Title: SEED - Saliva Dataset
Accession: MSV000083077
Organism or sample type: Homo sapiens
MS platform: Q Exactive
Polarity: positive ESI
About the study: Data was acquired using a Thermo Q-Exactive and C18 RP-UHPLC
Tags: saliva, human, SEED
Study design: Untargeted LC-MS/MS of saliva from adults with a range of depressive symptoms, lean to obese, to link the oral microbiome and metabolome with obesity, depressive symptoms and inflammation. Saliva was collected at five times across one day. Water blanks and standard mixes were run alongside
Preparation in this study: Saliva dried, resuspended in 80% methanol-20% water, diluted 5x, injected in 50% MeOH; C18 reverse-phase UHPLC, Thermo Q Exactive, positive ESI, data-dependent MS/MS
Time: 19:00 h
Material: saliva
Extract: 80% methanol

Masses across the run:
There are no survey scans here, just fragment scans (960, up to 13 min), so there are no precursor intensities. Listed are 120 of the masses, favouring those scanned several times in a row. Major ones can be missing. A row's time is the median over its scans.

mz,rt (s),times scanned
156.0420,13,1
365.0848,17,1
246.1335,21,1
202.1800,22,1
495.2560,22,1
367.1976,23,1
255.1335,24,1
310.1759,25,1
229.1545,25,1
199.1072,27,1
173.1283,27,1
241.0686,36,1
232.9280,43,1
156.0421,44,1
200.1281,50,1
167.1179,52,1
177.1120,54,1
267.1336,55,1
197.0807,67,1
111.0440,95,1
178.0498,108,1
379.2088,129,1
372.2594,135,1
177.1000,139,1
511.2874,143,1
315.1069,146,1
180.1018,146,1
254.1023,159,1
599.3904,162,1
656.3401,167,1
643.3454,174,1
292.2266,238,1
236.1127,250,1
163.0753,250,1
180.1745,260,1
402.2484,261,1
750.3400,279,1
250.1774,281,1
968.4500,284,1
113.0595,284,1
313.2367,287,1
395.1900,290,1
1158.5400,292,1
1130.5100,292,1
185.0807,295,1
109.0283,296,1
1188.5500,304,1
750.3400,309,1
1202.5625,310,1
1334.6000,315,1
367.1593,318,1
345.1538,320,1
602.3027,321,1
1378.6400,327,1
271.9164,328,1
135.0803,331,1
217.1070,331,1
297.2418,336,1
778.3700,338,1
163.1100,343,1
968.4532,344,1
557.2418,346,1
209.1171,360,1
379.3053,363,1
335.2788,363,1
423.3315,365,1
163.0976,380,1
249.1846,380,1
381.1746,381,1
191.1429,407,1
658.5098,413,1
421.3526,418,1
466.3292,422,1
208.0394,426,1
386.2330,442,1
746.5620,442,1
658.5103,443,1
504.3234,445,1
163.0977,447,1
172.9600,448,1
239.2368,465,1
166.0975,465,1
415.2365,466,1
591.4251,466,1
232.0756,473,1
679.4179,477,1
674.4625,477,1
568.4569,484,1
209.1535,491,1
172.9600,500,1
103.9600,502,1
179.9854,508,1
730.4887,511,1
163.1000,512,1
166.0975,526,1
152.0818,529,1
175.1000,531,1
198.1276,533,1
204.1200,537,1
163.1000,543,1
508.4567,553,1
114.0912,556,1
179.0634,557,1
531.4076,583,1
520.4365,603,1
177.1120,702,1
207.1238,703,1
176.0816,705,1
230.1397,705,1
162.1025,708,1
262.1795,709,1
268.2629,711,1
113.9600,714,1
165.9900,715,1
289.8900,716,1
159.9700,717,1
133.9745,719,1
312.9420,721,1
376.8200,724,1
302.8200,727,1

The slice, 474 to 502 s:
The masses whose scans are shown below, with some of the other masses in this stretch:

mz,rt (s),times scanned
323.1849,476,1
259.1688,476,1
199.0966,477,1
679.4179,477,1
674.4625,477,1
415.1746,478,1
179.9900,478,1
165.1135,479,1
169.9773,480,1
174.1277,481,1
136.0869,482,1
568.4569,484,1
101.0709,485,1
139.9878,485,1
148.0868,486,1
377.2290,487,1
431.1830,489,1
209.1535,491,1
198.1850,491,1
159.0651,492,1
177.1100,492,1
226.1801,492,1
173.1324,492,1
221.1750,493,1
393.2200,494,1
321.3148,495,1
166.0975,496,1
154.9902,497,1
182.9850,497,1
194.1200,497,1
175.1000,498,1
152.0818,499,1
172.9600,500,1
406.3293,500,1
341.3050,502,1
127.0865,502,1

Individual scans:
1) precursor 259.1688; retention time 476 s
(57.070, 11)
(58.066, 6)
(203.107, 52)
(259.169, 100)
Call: Ion formula probably C17H23O2+. Confidence 0.83.
Annotated peaks:
259.169 C17H23O2+ (precursor)
203.107 C13H15O2+ loss of C4H8
57.070 C4H9+

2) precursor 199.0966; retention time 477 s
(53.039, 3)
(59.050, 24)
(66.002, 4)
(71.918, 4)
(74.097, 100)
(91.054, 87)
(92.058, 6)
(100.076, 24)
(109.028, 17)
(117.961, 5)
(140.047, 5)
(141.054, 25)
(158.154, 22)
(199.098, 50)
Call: Likely formula C10H14O4 ([M+H]+, ion C10H15O4+). Confidence 0.82.
Annotated peaks:
199.098 C10H15O4+ (precursor)
141.054 C7H9O3+ loss of C3H6O
109.028 C6H5O2+ loss of C4H10O2
91.054 C7H7+
59.050 C3H7O+

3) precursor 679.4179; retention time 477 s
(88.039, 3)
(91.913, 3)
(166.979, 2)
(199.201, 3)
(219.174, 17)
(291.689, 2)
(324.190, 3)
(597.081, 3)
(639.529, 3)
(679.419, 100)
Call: Ion formula probably C39H60NaO8+. A better scan would help confirm this. Confidence 0.73.
Structure candidates for C39H60O8 [M+Na]+, most likely first:
CC(C)(C)c1cc(CCC(=O)OCC(CO)(CO)COC(=O)CCc2cc(C(C)(C)C)c(O)c(C(C)(C)C)c2)cc(C(C)(C)C)c1O, p=0.23
something else, p=0.77
Annotated peaks:
679.419 C39H60NaO8+ (precursor)
219.174 C15H23O+

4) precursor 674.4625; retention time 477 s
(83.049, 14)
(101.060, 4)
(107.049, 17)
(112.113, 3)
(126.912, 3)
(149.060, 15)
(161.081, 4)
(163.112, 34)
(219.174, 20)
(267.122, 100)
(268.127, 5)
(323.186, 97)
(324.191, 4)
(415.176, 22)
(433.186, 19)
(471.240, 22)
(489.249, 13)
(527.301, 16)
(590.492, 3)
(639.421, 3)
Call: [M+NH4]+ of C39H60O8, probably CC(C)(C)c1cc(CCC(=O)OCC(CO)(CO)COC(=O)CCc2cc(C(C)(C)C)c(O)c(C(C)(C)C)c2)cc(C(C)(C)C)c1O. Confidence 0.77. Class: Benzene and substituted derivatives.
Structure candidates for C39H60O8 [M+NH4]+, most likely first:
CC(C)(C)c1cc(CCC(=O)OCC(CO)(CO)COC(=O)CCc2cc(C(C)(C)C)c(O)c(C(C)(C)C)c2)cc(C(C)(C)C)c1O, p=0.77
something else, p=0.23
Annotated peaks:
489.249 C27H37O8+
433.186 C23H29O8+
323.186 C18H27O5+
267.122 C14H19O5+
219.174 C15H23O+ from *Cc1cc(C(C)(C)C)c(O)c(C(C)(C)C)c1
163.112 C11H15O+
149.060 C9H9O2+
107.049 C7H7O+ hydroxybenzyl
101.060 C5H9O2+
83.049 C5H7O+

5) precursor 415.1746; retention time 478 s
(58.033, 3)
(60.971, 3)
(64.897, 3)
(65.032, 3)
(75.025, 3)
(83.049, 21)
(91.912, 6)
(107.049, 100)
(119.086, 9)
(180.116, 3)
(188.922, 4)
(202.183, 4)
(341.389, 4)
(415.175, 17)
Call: Ion formula probably C23H27O7+. Another ion of the same compound would help confirm this. Confidence 0.61.
Annotated peaks:
415.175 C23H27O7+ (precursor)
119.086 C9H11+
107.049 C7H7O+
83.049 C5H7O+

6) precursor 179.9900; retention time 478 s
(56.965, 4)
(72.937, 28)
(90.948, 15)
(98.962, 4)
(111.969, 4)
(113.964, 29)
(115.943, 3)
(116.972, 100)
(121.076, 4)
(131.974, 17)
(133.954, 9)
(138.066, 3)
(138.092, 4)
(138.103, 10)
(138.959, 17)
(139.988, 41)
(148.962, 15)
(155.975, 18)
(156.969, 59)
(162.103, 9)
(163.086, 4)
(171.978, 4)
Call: Likely inorganic or metal-containing ion. Confidence 0.80.

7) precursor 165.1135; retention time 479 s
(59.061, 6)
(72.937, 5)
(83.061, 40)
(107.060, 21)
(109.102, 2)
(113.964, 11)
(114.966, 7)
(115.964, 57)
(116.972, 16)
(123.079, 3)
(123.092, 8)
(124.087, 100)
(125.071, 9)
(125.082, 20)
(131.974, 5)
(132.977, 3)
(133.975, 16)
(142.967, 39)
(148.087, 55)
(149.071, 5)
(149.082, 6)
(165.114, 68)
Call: Ion formula probably C8H13N4+. Confidence 0.80.
Annotated peaks:
165.114 C8H13N4+ (precursor)
149.082 C7H9N4+ loss of CH4
148.087 C8H10N3+ loss of NH3
125.082 C5H9N4+ loss of C3H4
124.087 C6H10N3+ loss of C2H3N
123.092 C7H11N2+ loss of CH2N2
107.060 C6H7N2+ loss of C2H6N2
83.061 C4H7N2+ loss of C4H6N2
59.061 C2H7N2+

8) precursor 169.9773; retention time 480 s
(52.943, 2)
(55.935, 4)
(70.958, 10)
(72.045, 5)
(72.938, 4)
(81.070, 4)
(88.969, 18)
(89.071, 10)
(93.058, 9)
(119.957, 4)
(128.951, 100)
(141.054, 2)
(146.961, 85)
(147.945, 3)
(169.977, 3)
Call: Likely inorganic or metal-containing ion. Confidence 0.80.

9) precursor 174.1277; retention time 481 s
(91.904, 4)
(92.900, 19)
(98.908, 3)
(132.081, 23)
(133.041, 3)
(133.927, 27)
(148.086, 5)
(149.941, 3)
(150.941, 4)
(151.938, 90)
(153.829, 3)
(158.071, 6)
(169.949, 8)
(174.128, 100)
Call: Ion formula probably C12H16N+.

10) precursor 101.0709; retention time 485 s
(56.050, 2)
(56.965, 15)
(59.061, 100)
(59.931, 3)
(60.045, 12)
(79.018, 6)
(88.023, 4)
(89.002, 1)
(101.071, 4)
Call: Likely formula C4H8N2O ([M+H]+, ion C4H9N2O+). Confidence 0.78.
Structure candidates for C4H8N2O [M+H]+, most likely first:
N-(1-aminoethenyl)acetamide, C=C(N)NC(C)=O, p=0.19
N-(methyliminomethyl)acetamide, CN=CNC(C)=O, p=0.07
something else, p=0.74
Annotated peaks:
101.071 C4H9N2O+ (precursor)
60.045 C2H6NO+ loss of C2H3N
59.061 C2H7N2+ loss of C2H2O

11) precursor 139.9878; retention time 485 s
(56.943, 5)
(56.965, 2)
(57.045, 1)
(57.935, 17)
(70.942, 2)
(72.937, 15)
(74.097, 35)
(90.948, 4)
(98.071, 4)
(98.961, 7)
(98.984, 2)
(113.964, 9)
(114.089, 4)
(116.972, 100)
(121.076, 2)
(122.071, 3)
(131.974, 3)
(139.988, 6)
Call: Likely inorganic or metal-containing ion. Confidence 0.80.

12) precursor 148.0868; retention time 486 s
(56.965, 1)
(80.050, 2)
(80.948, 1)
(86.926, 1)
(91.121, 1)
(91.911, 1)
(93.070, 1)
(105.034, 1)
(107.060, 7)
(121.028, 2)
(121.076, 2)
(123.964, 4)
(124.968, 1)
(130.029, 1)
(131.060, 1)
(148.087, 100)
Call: The ion is C8H10N3+.

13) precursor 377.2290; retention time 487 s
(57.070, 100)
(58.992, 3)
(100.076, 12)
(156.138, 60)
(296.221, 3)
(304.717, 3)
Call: By mass alone: 156.138 C9H18NO+, 100.076 C5H10NO+, 57.070 C4H9+. No confident formula. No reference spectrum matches.

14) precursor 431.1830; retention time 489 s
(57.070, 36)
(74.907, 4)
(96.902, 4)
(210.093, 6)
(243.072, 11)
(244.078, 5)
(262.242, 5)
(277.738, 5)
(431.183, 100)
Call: Ion formula probably C18H36N2NaO2S3+. Confidence 0.64.
Structure candidates for C18H36N2O2S3 [M+Na]+, most likely first:
S-(dibutylcarbamoyldisulfanyl) N,N-dibutylcarbamothioate, CCCCN(CCCC)C(=O)SSSC(=O)N(CCCC)CCCC, p=0.31
CC(C)CN(CC(C)C)C(=O)SSSC(=O)N(CC(C)C)CC(C)C (in silico), p=0.05
something else, p=0.64
Annotated peaks:
431.183 C18H36N2NaO2S3+ (precursor)
210.093 C9H17NNaOS+
57.070 C4H9+

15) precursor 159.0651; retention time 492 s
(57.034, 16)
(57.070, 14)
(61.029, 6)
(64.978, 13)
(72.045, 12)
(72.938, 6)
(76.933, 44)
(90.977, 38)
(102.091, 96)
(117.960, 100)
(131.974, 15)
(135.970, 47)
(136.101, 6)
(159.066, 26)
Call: Likely inorganic or metal-containing ion. A better scan would help confirm this. Confidence 0.78.

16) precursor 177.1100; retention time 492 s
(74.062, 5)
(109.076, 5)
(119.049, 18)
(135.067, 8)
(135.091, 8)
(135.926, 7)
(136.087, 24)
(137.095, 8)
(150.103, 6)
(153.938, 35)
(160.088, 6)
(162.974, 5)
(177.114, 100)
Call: By mass alone: 109.076 C6H9N2+. No confident formula. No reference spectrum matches.

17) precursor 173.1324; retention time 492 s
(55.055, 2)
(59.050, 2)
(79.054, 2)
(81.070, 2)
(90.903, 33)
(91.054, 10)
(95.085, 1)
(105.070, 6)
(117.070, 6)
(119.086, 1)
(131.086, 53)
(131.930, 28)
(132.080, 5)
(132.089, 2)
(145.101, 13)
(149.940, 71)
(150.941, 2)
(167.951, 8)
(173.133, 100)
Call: The ion is C13H17+.

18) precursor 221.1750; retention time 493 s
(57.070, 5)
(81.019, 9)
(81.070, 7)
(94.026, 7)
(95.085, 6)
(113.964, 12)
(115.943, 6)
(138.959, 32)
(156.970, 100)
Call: No confident formula. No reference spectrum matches.

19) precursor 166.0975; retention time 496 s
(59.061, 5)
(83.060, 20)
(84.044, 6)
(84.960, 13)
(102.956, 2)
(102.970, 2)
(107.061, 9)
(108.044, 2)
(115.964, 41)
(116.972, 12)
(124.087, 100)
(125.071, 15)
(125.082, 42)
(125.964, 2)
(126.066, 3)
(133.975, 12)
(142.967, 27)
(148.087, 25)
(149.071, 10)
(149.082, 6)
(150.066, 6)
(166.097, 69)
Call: Ion formula probably C8H12N3O+. Confidence 0.68.
Structure candidates for C8H11N3O [M+H]+, most likely first:
N-(4,6-dimethylpyrimidin-2-yl)acetamide, CC(=O)Nc1nc(C)cc(C)n1, p=0.04
1-(4,6-dimethyl-1,3,5-triazin-2-yl)propan-2-one, CC(=O)Cc1nc(C)nc(C)n1, p=0.03
N-(2,6-dimethylpyrimidin-4-yl)acetamide, CC(=O)Nc1cc(C)nc(C)n1 (in silico), p=0.03
something else, p=0.90
Annotated peaks:
166.097 C8H12N3O+ (precursor)
150.066 C7H8N3O+ loss of CH4
149.071 C8H9N2O+ loss of NH3
148.087 C8H10N3+ loss of H2O
125.071 C6H9N2O+ loss of C2H3N
124.087 C6H10N3+ loss of C2H2O
107.061 C6H7N2+ loss of C2H5NO
84.044 C4H6NO+ loss of C4H6N2
83.060 C4H7N2+ loss of C4H5NO
59.061 C2H7N2+

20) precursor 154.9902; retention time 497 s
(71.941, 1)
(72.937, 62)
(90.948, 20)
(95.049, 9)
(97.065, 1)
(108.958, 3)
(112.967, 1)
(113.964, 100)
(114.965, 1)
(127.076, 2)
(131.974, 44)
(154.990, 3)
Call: Likely inorganic or metal-containing ion. Confidence 0.80.

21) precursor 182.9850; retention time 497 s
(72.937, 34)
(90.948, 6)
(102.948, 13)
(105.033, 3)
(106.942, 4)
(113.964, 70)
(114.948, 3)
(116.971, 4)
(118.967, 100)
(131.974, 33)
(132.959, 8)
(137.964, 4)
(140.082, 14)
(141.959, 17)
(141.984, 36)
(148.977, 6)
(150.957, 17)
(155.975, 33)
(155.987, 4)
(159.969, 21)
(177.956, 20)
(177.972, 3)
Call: Likely inorganic or metal-containing ion. Confidence 0.80.

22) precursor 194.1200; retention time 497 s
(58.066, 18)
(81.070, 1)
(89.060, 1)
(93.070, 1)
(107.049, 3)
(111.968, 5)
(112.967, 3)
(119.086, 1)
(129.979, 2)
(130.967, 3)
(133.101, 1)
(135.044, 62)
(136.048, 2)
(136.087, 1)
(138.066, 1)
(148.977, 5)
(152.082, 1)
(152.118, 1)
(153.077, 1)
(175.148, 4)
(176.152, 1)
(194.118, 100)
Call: Likely formula C11H15NO2 ([M+H]+, ion C11H16NO2+). Confidence 0.86.
Structure candidates for C11H15NO2 [M+H]+, most likely first:
Butyl 4-aminobenzoate, CCCCOC(=O)c1ccc(N)cc1, p=0.35
pentyl pyridine-4-carboxylate, CCCCCOC(=O)c1ccncc1, p=0.04
something else, p=0.61
Annotated peaks:
194.118 C11H16NO2+ (precursor)
135.044 C8H7O2+ loss of C3H9N
107.049 C7H7O+ loss of C4H9NO
58.066 C3H8N+

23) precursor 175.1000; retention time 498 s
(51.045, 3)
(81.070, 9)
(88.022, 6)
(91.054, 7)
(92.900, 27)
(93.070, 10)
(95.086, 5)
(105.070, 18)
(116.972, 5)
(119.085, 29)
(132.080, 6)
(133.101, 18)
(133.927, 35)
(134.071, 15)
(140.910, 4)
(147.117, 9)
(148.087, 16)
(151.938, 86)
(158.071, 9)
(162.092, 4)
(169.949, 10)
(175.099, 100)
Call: By mass alone: 133.101 C10H13+, 132.080 C9H10N+, 119.085 C9H11+, 105.070 C8H9+, 95.086 C7H11+, 81.070 C6H9+. No confident formula. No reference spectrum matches.

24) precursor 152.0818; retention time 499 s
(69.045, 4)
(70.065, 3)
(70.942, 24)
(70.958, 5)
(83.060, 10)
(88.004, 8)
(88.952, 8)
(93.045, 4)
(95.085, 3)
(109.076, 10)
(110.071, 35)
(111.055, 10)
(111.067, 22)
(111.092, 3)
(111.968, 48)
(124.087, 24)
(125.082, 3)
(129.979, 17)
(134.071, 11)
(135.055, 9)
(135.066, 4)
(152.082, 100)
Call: Ion formula probably C7H10N3O+. A better scan would help confirm this.

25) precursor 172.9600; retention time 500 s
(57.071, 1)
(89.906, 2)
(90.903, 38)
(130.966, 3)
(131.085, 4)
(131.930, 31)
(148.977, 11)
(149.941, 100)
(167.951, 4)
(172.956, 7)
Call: Likely inorganic or metal-containing ion. Confidence 0.80.

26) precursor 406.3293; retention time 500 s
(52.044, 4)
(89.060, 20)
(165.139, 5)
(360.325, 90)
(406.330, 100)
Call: The ion is C23H45NNaO3+. A better scan would help confirm this. Confidence 0.90.
Structure candidates for C23H45NO3 [M+Na]+, most likely first:
Serinolamide A, CCCCCCCCCCCCCC=CCCC(=O)N(C)C(CO)COC, p=0.23
something else, p=0.77
Annotated peaks:
406.330 C23H45NNaO3+ (precursor)
360.325 C22H43NNaO+ loss of CH2O2

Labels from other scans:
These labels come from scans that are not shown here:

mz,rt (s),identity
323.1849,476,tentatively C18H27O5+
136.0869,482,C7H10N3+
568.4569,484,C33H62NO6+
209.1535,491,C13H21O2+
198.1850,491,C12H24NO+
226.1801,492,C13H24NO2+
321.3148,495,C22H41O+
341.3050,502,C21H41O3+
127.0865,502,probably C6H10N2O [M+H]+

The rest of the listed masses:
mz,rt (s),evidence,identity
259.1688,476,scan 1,tentatively C17H23O2+
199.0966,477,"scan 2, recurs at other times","probably C10H14O4 [M+H]+ (perhaps background, or a peak's tail)"
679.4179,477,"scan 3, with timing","probably [M+Na]+ of the molecule that gives 674.4625 (C39H60O8), usually a lab contaminant"
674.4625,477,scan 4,"likely CC(C)(C)c1cc(CCC(=O)OCC(CO)(CO)COC(=O)CCc2cc(C(C)(C)C)c(O)c(C(C)(C)C)c2)cc(C(C)(C)C)c1O, C39H60O8 [M+NH4]+, usually a lab contaminant"
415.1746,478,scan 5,tentatively C23H27O7+
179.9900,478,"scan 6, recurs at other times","probably an inorganic or metal-containing ion (perhaps background, or a peak's tail)"
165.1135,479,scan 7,tentatively C8H13N4+
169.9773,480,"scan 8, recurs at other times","probably an inorganic or metal-containing ion (perhaps background, or a peak's tail)"
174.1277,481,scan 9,tentatively C12H16N+
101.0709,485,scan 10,probably C4H8N2O [M+H]+
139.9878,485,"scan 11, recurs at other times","probably an inorganic or metal-containing ion (perhaps background, or a peak's tail)"
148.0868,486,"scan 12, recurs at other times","probably C8H10N3+ (perhaps background, or a peak's tail)"
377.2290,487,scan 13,unassigned
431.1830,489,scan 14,tentatively C18H36N2NaO2S3+
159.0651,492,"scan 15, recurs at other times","probably an inorganic or metal-containing ion (perhaps background, or a peak's tail)"
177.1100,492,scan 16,unassigned
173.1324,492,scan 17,probably C13H17+
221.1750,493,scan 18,unassigned
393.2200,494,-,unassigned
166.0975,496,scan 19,tentatively C8H12N3O+
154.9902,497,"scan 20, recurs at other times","probably an inorganic or metal-containing ion (perhaps background, or a peak's tail)"
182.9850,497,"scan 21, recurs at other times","probably an inorganic or metal-containing ion (perhaps background, or a peak's tail)"
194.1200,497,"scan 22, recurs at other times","probably C11H15NO2 [M+H]+ (perhaps background, or a peak's tail)"
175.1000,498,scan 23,unassigned
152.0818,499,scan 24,tentatively C7H10N3O+
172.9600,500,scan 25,probably an inorganic or metal-containing ion
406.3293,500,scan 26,probably C23H45NNaO3+

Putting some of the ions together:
- At 477 s, 2 masses probably come from one molecule, likely CC(C)(C)c1cc(CCC(=O)OCC(CO)(CO)COC(=O)CCc2cc(C(C)(C)C)c(O)c(C(C)(C)C)c2)cc(C(C)(C)C)c1O (C39H60O8), usually a lab contaminant: 674.4625 [M+NH4]+ and 679.4179 [M+Na]+.